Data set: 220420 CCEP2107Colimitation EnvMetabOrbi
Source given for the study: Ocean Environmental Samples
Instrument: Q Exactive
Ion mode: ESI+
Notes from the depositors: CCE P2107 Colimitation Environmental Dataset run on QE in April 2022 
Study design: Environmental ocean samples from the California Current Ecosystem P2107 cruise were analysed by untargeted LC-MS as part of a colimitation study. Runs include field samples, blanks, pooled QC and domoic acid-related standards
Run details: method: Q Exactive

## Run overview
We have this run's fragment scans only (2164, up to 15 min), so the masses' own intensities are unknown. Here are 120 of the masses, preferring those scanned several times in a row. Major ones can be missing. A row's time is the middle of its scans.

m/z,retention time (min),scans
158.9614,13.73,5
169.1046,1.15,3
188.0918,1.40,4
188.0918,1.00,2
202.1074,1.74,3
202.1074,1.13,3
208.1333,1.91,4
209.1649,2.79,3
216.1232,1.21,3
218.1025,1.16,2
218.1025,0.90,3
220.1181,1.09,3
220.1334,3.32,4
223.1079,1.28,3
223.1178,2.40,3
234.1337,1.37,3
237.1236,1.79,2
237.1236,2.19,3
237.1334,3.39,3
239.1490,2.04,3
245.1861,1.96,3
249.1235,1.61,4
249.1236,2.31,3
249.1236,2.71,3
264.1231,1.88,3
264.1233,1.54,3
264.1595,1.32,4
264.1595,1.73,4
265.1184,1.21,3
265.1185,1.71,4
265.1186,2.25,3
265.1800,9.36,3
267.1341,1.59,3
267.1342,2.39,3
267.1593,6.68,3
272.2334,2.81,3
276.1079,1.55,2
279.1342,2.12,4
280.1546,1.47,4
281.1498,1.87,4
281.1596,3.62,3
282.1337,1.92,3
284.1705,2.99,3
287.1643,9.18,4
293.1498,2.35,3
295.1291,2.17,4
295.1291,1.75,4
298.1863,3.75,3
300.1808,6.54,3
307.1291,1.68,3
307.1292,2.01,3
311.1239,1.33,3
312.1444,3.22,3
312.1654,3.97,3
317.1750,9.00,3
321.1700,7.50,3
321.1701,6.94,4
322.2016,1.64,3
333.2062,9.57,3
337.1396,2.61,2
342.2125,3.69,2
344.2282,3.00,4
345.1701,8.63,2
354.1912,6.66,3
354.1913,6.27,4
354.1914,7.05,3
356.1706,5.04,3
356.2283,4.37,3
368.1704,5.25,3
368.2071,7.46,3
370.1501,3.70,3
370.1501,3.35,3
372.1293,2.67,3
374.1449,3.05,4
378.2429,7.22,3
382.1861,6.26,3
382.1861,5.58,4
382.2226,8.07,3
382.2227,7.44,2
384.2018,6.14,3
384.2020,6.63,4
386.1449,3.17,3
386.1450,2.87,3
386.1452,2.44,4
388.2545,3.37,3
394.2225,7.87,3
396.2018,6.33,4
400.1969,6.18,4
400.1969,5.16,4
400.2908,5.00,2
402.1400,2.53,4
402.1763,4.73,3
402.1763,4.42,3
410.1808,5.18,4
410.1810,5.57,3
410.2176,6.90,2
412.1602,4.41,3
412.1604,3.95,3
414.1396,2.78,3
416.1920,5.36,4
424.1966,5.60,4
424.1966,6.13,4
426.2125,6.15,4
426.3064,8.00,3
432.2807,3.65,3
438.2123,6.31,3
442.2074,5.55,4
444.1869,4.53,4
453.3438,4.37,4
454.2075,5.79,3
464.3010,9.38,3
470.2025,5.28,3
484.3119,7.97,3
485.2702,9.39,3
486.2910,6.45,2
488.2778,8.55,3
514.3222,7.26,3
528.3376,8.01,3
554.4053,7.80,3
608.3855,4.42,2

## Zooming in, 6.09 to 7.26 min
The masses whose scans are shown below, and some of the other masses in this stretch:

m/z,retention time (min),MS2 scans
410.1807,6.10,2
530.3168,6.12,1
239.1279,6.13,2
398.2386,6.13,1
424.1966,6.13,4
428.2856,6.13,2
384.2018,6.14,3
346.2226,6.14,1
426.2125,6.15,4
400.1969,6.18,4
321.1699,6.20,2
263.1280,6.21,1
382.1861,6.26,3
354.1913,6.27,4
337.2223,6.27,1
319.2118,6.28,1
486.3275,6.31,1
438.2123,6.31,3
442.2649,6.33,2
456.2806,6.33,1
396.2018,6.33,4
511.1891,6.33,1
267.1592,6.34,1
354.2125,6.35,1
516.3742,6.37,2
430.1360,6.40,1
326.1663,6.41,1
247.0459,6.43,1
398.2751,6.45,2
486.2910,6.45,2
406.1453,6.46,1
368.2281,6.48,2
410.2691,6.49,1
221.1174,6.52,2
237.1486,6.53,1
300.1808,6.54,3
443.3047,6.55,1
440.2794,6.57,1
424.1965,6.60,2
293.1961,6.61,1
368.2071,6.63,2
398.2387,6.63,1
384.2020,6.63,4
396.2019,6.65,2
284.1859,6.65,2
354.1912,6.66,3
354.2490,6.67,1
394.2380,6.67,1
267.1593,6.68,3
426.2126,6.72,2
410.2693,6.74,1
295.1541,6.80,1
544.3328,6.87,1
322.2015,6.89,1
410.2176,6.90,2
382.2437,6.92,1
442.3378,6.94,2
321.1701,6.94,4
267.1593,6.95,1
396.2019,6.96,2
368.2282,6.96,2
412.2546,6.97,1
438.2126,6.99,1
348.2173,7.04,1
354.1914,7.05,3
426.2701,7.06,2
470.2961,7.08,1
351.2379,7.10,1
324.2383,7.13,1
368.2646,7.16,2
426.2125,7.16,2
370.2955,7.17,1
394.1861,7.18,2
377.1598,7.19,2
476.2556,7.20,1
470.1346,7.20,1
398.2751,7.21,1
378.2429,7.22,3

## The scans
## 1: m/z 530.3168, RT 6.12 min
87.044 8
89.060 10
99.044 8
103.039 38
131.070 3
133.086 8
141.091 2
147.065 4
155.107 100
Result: C23H48NO12+; most likely C23H44O12 as [M+NH4]+. No structure assigned. Confidence 0.81.
Peak assignments:
- m/z 87.044 C4H7O2+
- m/z 89.060 C4H9O2+
- m/z 99.044 C5H7O2+
- m/z 103.039 C4H7O3+
- m/z 133.086 C6H13O3+
- m/z 155.107 C9H15O2+

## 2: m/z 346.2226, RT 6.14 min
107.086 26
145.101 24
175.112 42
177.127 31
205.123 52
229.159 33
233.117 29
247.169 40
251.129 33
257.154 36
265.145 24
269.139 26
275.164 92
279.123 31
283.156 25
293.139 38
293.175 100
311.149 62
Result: C17H32NO6+; most likely C17H28O6 as [M+NH4]+. No structure assigned. Confidence 0.84.
Peak assignments:
- m/z 107.086 C8H11+
- m/z 145.101 C11H13+
- m/z 175.112 C12H15O+
- m/z 177.127 C12H17O+
- m/z 229.159 C16H21O+
- m/z 233.117 C14H17O3+
- m/z 247.169 C16H23O2+
- m/z 251.129 C14H19O4+
- m/z 257.154 C17H21O2+
- m/z 269.139 C14H21O5+
- m/z 275.164 C17H23O3+
- m/z 293.175 C17H25O4+ (2 H2O + NH3 lost)

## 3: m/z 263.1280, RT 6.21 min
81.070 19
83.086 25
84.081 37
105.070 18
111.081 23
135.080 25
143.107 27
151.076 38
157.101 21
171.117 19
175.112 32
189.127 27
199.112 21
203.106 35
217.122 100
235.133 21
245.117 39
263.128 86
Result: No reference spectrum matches. Formula: undetermined. Neutral losses: H2O to 245.117, CH2O2 to 217.122, C2H4O2 to 203.106, C2H2O3 to 189.127. Low-mass fragments fit 171.117 C13H15+, 157.101 C12H13+, 151.076 C9H11O2+, 143.107 C8H15O2+, 135.080 C9H11O+, 111.081 C7H11O+, 105.070 C8H9+, 84.081 C5H10N+, 83.086 C6H11+, 81.070 C6H9+.

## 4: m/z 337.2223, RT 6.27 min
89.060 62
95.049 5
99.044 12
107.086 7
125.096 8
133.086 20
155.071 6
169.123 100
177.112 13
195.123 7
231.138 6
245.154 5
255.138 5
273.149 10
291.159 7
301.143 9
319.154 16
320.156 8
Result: C16H33O7+; most likely C16H32O7 as [M+H]+. No structure assigned. Confidence 0.89.
Peak assignments:
- m/z 89.060 C4H9O2+
- m/z 95.049 C6H7O+
- m/z 99.044 C5H7O2+
- m/z 107.086 C8H11+
- m/z 125.096 C8H13O+
- m/z 133.086 C6H13O3+
- m/z 155.071 C8H11O3+
- m/z 169.123 C10H17O2+
- m/z 177.112 C8H17O4+ (C8H16O3 lost)
- m/z 195.123 C8H19O5+ (C8H14O2 lost)

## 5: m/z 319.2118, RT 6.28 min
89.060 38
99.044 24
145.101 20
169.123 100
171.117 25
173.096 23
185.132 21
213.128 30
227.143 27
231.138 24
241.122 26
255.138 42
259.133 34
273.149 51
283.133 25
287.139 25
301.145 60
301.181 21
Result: C16H31O6+; most likely C16H30O6 as [M+H]+. No structure assigned. Confidence 0.89.
Peak assignments:
- m/z 89.060 C4H9O2+
- m/z 99.044 C5H7O2+
- m/z 145.101 C11H13+
- m/z 169.123 C10H17O2+ (C6H14O4 lost)
- m/z 171.117 C13H15+
- m/z 173.096 C12H13O+
- m/z 185.132 C14H17+
- m/z 231.138 C15H19O2+

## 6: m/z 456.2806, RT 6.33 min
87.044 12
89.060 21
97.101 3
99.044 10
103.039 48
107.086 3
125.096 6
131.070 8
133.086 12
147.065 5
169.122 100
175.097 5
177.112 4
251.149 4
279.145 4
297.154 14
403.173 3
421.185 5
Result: C20H42NO10+; most likely C20H38O10 as [M+NH4]+. No structure assigned. Confidence 0.87.
Peak assignments:
- m/z 87.044 C4H7O2+
- m/z 89.060 C4H9O2+
- m/z 99.044 C5H7O2+
- m/z 103.039 C4H7O3+
- m/z 125.096 C8H13O+
- m/z 131.070 C6H11O3+
- m/z 133.086 C6H13O3+
- m/z 147.065 C6H11O4+
- m/z 169.122 C10H17O2+
- m/z 175.097 C8H15O4+
- m/z 177.112 C8H17O4+
- m/z 251.149 C11H23O6+
- m/z 297.154 C12H25O8+ (C8H17NO2 lost)

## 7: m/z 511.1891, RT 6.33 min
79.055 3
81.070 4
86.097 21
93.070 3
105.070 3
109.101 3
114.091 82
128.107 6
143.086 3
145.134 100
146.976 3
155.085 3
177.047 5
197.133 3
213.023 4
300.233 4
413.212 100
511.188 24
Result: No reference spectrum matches. Formula: undetermined. Neutral losses: H3PO4 to 413.212. Low-mass fragments fit 145.134 C7H17N2O+, 128.107 C7H14NO+, 114.091 C6H12NO+, 86.097 C5H12N+.

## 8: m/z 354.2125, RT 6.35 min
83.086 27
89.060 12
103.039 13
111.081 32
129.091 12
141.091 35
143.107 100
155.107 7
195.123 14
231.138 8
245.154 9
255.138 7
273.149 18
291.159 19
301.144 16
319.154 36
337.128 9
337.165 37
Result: C15H32NO8+; most likely C15H28O8 as [M+NH4]+. No structure assigned. This scan alone may not settle the call. Confidence 0.90.
Peak assignments:
- m/z 83.086 C6H11+
- m/z 89.060 C4H9O2+
- m/z 103.039 C4H7O3+
- m/z 111.081 C7H11O+
- m/z 129.091 C7H13O2+
- m/z 141.091 C8H13O2+
- m/z 143.107 C8H15O2+
- m/z 155.107 C9H15O2+
- m/z 195.123 C8H19O5+ (C7H13NO3 lost)

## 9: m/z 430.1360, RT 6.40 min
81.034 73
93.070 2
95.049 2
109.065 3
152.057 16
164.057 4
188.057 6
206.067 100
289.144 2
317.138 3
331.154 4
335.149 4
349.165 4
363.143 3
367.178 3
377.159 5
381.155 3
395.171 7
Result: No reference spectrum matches. Formula candidates: C19H28NO6S2+ 0.53. If right, neutral C19H27NO6S2, [M+H]+. Under C19H28NO6S2+: fragments: 331.154 C19H23O5+, 206.067 C8H16NOS2+, 188.057 C8H14NS2+, 152.057 C5H14NS2+, 81.034 C5H5O+.

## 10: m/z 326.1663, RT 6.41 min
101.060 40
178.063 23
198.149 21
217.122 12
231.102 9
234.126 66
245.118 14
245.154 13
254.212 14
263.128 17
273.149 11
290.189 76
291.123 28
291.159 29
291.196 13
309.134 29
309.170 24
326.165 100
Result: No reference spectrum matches. Formula: undetermined. Neutral losses: HCl to 290.189. Low-mass fragments fit 101.060 C5H9O2+.

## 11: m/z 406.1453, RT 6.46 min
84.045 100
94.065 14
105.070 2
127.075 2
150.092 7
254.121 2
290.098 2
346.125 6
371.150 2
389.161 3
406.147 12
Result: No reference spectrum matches. Formula candidates: C24H21FNO4+ 0.22. Low-mass fragments fit 150.092 C9H12NO+, 94.065 C6H8N+, 84.045 C4H6NO+.

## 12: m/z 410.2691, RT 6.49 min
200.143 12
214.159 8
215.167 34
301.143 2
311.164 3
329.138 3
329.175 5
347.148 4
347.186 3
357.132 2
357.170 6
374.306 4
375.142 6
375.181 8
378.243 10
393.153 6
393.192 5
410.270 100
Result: [M+H]+ of C26H35NO3; a weak lead is COC(=O)C=C1CCC2C3CC=C4C=C(N5CCCC5)CCC4(C)C3C(=O)CC12C or something close to it. Confidence 0.51.
Peak assignments:
- m/z 200.143 C14H18N+
- m/z 214.159 C15H20N+ (C11H16O3 lost)
- m/z 215.167 C15H21N+•
- m/z 311.164 C20H23O3+ (C6H13N lost)
- m/z 378.243 C25H32NO2+ (CH4O lost)
- m/z 410.270 C26H36NO3+ precursor
Chance of each structure for C26H35NO3 [M+H]+:
- COC(=O)C=C1CCC2C3CC=C4C=C(N5CCCC5)CCC4(C)C3C(=O)CC12C: 16%
- none of these: 84%

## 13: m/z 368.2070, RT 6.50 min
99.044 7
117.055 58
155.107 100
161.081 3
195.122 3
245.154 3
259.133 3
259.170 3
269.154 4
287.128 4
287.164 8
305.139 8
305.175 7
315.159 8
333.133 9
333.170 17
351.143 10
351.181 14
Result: C19H30NO6+; most likely C19H26O6 as [M+NH4]+. No structure assigned. Confidence 0.85.
Peak assignments:
- m/z 99.044 C5H7O2+
- m/z 117.055 C5H9O3+
- m/z 155.107 C9H15O2+
- m/z 269.154 C18H21O2+
- m/z 287.128 C17H19O4+
- m/z 287.164 C18H23O3+
- m/z 305.139 C17H21O5+
- m/z 305.175 C18H25O4+ (CH5NO2 lost)
- m/z 315.159 C19H23O4+ (2 H2O + NH3 lost)
- m/z 333.170 C19H25O5+ (H2O + NH3 lost)
- m/z 351.181 C19H27O6+ (NH3 lost)

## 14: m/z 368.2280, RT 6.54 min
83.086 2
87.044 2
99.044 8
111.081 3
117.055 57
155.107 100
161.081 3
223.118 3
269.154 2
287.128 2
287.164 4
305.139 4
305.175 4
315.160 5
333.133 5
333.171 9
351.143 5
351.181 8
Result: C16H34NO8+; most likely C16H30O8 as [M+NH4]+. No structure assigned. Confidence 0.85.
Peak assignments:
- m/z 99.044 C5H7O2+
- m/z 117.055 C5H9O3+
- m/z 155.107 C9H15O2+

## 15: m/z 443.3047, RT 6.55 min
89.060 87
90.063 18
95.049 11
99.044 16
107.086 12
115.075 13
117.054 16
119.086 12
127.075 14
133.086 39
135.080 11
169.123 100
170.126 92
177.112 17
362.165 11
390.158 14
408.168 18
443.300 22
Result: Ion formula probably C20H44NO9+. The selected precursor is its M+1 isotope peak. Confidence 0.60.

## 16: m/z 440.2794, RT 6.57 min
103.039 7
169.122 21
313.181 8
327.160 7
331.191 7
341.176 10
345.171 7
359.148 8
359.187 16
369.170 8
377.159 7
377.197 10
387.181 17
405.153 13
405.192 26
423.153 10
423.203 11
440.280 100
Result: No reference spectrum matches. Formula: undetermined. Low-mass fragments fit 169.122 C10H17O2+, 103.039 C4H7O3+.

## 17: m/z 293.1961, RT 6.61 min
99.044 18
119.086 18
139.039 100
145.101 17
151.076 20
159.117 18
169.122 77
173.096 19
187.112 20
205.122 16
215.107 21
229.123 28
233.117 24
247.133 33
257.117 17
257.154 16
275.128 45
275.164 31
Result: Ion formula probably C14H29O6+. Confidence 0.79.
Peak assignments:
- m/z 99.044 C5H7O2+
- m/z 119.086 C9H11+
- m/z 139.039 C7H7O3+
- m/z 145.101 C11H13+
- m/z 151.076 C9H11O2+
- m/z 159.117 C12H15+
- m/z 205.122 C13H17O2+

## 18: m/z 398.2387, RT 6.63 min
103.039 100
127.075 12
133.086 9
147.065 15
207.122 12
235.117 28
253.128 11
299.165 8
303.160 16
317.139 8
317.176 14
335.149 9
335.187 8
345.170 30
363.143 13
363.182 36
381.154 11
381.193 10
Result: Ion formula probably C17H36NO9+. Confidence 0.79.
Peak assignments:
- m/z 103.039 C4H7O3+
- m/z 127.075 C7H11O2+
- m/z 133.086 C6H13O3+
- m/z 147.065 C6H11O4+
- m/z 207.122 C9H19O5+ (C8H17NO4 lost)
- m/z 235.117 C10H19O6+ (C7H17NO3 lost)
- m/z 253.128 C10H21O7+ (C7H15NO2 lost)

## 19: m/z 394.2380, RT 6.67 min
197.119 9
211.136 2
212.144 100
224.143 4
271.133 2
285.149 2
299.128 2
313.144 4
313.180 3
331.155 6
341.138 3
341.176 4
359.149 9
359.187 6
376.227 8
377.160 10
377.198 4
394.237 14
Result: C25H32NO3+; most likely C25H31NO3 as [M+H]+. No structure assigned. Confidence 0.72.
Peak assignments:
- m/z 212.144 C15H18N+ (C10H14O3 lost)
- m/z 224.143 C16H18N+ (C9H14O3 lost)
- m/z 376.227 C25H30NO2+ (H2O lost)
- m/z 394.237 C25H32NO3+ precursor

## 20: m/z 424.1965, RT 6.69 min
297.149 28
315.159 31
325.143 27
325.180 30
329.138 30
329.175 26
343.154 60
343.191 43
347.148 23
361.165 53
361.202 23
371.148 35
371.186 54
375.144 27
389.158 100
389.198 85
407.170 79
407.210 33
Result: C21H30NO8+; most likely C21H26O8 as [M+NH4]+. No structure assigned. Confidence 0.93.
Peak assignments:
- m/z 297.149 C19H21O3+
- m/z 315.159 C19H23O4+ (C2H7NO4 lost)
- m/z 325.143 C20H21O4+
- m/z 329.138 C19H21O5+
- m/z 329.175 C20H25O4+ (CH5NO4 lost)
- m/z 343.154 C20H23O5+
- m/z 347.148 C19H23O6+ (C2H7NO2 lost)
- m/z 361.165 C20H25O6+ (CH5NO2 lost)
- m/z 375.144 C20H23O7+
- m/z 407.170 C21H27O8+ (NH3 lost)

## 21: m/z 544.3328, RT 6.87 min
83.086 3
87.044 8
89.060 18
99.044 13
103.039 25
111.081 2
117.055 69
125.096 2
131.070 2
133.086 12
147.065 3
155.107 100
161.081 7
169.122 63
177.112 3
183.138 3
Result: Ion formula probably C24H50NO12+. Confidence 0.56.
Peak assignments:
- m/z 87.044 C4H7O2+
- m/z 89.060 C4H9O2+
- m/z 99.044 C5H7O2+
- m/z 103.039 C4H7O3+
- m/z 117.055 C5H9O3+
- m/z 133.086 C6H13O3+
- m/z 155.107 C9H15O2+
- m/z 161.081 C7H13O4+
- m/z 169.122 C10H17O2+

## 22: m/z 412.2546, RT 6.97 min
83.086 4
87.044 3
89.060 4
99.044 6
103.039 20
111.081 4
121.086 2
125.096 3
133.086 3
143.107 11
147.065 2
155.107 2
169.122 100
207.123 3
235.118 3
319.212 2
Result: C18H38NO9+; most likely C18H34O9 as [M+NH4]+. No structure assigned. Confidence 0.88. Likely class: Carboxylic acids and derivatives.
Peak assignments:
- m/z 99.044 C5H7O2+
- m/z 103.039 C4H7O3+
- m/z 111.081 C7H11O+
- m/z 143.107 C8H15O2+
- m/z 169.122 C10H17O2+

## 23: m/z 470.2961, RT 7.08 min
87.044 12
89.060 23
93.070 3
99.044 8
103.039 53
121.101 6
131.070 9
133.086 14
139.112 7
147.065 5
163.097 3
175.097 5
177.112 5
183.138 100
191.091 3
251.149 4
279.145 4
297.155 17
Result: C21H44NO10+; most likely C21H40O10 as [M+NH4]+. No structure assigned. Confidence 0.90.
Peak assignments:
- m/z 87.044 C4H7O2+
- m/z 89.060 C4H9O2+
- m/z 99.044 C5H7O2+
- m/z 103.039 C4H7O3+
- m/z 121.101 C9H13+
- m/z 131.070 C6H11O3+
- m/z 133.086 C6H13O3+
- m/z 139.112 C9H15O+
- m/z 147.065 C6H11O4+
- m/z 175.097 C8H15O4+
- m/z 177.112 C8H17O4+
- m/z 183.138 C11H19O2+
- m/z 251.149 C11H23O6+
- m/z 297.155 C12H25O8+ (C9H19NO2 lost)

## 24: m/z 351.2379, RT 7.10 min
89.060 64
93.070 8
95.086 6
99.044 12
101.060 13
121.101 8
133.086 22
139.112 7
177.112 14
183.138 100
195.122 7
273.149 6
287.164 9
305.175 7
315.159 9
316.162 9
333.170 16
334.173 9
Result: C17H35O7+; most likely C17H34O7 as [M+H]+. No structure assigned. Confidence 0.84.
Peak assignments:
- m/z 89.060 C4H9O2+
- m/z 93.070 C7H9+
- m/z 95.086 C7H11+
- m/z 99.044 C5H7O2+
- m/z 101.060 C5H9O2+
- m/z 121.101 C9H13+
- m/z 133.086 C6H13O3+
- m/z 139.112 C9H15O+
- m/z 177.112 C8H17O4+ (C9H18O3 lost)
- m/z 183.138 C11H19O2+
- m/z 195.122 C8H19O5+ (C9H16O2 lost)

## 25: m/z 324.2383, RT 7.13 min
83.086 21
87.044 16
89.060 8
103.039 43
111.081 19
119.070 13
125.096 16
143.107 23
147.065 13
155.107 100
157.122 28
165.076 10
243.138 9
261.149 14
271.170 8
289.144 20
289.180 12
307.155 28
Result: Ion formula probably C15H34NO6+. Confidence 0.58.
Peak assignments:
- m/z 83.086 C6H11+
- m/z 87.044 C4H7O2+
- m/z 89.060 C4H9O2+
- m/z 103.039 C4H7O3+
- m/z 111.081 C7H11O+
- m/z 119.070 C5H11O3+
- m/z 125.096 C8H13O+
- m/z 143.107 C8H15O2+
- m/z 147.065 C6H11O4+
- m/z 155.107 C9H15O2+
- m/z 157.122 C9H17O2+
- m/z 165.076 C6H13O5+ (C9H21NO lost)

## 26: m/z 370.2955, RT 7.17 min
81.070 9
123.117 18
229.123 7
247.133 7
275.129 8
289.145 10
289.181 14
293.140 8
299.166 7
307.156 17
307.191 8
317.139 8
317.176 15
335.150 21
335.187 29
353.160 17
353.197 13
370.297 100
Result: Ion formula probably C21H40NO4+. Some main peaks are unassigned, so the spectrum may be mixed.

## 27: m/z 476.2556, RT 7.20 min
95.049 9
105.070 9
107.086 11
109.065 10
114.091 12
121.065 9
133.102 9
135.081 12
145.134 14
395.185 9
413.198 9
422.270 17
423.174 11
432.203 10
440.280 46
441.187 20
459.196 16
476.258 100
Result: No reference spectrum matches. Formula: undetermined. Low-mass fragments fit 145.134 C7H17N2O+, 135.081 C9H11O+, 133.102 C10H13+, 121.065 C8H9O+, 114.091 C6H12NO+, 109.065 C7H9O+, 107.086 C8H11+, 105.070 C8H9+, 95.049 C6H7O+.

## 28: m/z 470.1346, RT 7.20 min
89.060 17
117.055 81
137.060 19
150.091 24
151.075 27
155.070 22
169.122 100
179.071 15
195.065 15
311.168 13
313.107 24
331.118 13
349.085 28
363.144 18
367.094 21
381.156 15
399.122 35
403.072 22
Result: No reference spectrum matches. Formula candidates: C23H26ClNNaO6+ 0.11. Low-mass fragments fit 169.122 C10H17O2+, 155.070 C8H11O3+, 151.075 C9H11O2+, 150.091 C9H12NO+, 137.060 C8H9O2+, 117.055 C5H9O3+, 89.060 C4H9O2+.

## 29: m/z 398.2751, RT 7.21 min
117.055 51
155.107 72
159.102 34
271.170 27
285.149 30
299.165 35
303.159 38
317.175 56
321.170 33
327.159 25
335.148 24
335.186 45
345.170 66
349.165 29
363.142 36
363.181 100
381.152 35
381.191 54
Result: Ion formula C18H40NO8+; adduct and structure open. This scan alone may not settle the call. Some main peaks are unassigned, so the spectrum may be mixed.

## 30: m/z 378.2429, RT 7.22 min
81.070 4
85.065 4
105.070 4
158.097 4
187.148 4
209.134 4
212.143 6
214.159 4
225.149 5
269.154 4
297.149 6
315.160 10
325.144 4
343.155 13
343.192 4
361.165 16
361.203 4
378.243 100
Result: Ion formula probably C25H32NO2+. This scan alone may not settle the call. Confidence 0.87.
Peak assignments:
- m/z 81.070 C6H9+
- m/z 85.065 C5H9O+
- m/z 105.070 C8H9+
- m/z 158.097 C11H12N+
- m/z 187.148 C14H19+ (C11H13NO2 lost)
- m/z 212.143 C15H18N+ (C10H14O2 lost)
- m/z 214.159 C15H20N+ (C10H12O2 lost)
- m/z 269.154 C18H21O2+ (C7H11N lost)
- m/z 378.243 C25H32NO2+ precursor

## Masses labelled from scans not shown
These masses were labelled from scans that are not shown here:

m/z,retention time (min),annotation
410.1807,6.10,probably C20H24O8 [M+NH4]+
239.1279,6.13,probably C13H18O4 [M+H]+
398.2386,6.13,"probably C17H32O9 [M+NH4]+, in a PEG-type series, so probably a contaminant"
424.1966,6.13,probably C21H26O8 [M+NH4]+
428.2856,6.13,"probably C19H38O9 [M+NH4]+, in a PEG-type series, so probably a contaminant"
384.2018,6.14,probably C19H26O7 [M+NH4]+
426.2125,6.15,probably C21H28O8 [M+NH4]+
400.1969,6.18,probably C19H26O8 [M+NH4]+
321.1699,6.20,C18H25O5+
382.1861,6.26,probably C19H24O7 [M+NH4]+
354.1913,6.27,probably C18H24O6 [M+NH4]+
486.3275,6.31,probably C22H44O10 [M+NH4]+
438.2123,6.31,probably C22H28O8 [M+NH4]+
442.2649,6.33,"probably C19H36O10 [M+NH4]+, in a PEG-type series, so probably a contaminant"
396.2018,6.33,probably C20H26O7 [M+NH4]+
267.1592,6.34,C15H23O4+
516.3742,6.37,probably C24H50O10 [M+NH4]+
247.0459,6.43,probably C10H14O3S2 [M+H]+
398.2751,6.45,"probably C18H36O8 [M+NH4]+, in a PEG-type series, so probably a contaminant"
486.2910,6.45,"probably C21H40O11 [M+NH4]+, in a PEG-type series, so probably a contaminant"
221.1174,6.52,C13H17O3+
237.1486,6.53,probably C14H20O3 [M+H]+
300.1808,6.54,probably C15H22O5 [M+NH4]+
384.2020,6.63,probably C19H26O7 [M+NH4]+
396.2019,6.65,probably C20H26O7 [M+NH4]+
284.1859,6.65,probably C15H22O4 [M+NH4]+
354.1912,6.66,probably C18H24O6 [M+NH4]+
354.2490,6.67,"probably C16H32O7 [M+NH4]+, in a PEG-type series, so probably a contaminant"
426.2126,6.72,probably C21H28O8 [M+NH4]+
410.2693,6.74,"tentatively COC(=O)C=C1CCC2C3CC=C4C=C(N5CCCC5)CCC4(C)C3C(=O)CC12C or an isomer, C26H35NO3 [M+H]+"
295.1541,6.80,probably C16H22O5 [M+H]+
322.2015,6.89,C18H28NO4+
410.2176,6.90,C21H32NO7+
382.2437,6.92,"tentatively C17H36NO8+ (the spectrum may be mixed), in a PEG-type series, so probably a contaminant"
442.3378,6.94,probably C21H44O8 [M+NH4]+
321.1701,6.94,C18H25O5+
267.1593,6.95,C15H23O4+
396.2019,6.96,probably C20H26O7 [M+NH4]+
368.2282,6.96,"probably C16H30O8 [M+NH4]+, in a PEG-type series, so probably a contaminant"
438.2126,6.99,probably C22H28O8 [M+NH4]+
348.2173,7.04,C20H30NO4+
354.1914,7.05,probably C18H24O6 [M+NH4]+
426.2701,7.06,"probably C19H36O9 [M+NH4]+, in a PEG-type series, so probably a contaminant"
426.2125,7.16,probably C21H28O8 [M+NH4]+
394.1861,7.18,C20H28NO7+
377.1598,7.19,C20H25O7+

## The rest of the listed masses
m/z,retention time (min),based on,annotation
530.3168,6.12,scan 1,"probably C23H44O12 [M+NH4]+, in a PEG-type series, so probably a contaminant"
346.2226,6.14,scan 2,probably C17H28O6 [M+NH4]+
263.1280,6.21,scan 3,no label
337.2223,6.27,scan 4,probably C16H32O7 [M+H]+
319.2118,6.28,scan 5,probably C16H30O6 [M+H]+
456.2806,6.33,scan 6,"probably C20H38O10 [M+NH4]+, in a PEG-type series, so probably a contaminant"
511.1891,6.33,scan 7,no label
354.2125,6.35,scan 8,"probably C15H28O8 [M+NH4]+, in a PEG-type series, so probably a contaminant"
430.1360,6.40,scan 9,no label
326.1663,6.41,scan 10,no label
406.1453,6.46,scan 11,no label
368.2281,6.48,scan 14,"probably C16H30O8 [M+NH4]+, in a PEG-type series, so probably a contaminant"
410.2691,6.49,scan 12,"tentatively COC(=O)C=C1CCC2C3CC=C4C=C(N5CCCC5)CCC4(C)C3C(=O)CC12C or an isomer, C26H35NO3 [M+H]+"
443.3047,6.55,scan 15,perhaps an isotope peak of C20H44NO9+
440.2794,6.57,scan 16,no label
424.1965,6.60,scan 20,probably C21H26O8 [M+NH4]+
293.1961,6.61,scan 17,tentatively C14H29O6+
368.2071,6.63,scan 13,probably C19H26O6 [M+NH4]+
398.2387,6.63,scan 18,"tentatively C17H36NO9+, in a PEG-type series, so probably a contaminant"
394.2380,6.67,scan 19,probably C25H31NO3 [M+H]+
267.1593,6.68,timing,probably [M+H]+ of the molecule that gives 284.1859 (C15H22O4)
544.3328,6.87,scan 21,"tentatively C24H50NO12+, in a PEG-type series, so probably a contaminant"
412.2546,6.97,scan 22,"probably C18H34O9 [M+NH4]+, in a PEG-type series, so probably a contaminant"
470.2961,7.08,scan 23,"probably C21H40O10 [M+NH4]+, in a PEG-type series, so probably a contaminant"
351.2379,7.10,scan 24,probably C17H34O7 [M+H]+
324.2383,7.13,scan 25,tentatively C15H34NO6+
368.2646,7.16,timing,probably [M+NH4]+ of the molecule that gives 351.2379 (C17H34O7)
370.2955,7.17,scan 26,tentatively C21H40NO4+ (the spectrum may be mixed)
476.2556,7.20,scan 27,no label
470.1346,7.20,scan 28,no label
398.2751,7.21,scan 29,"probably C18H40NO8+ (the spectrum may be mixed), in a PEG-type series, so probably a contaminant"
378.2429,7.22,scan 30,tentatively C25H32NO2+

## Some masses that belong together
- At 6.65 min, 2 masses probably come from one molecule, C15H22O4: 284.1859 [M+NH4]+ and 267.1593 [M+H]+.
- At 7.10 min, 2 masses probably come from one molecule, C17H34O7: 351.2379 [M+H]+ and 368.2646 [M+NH4]+.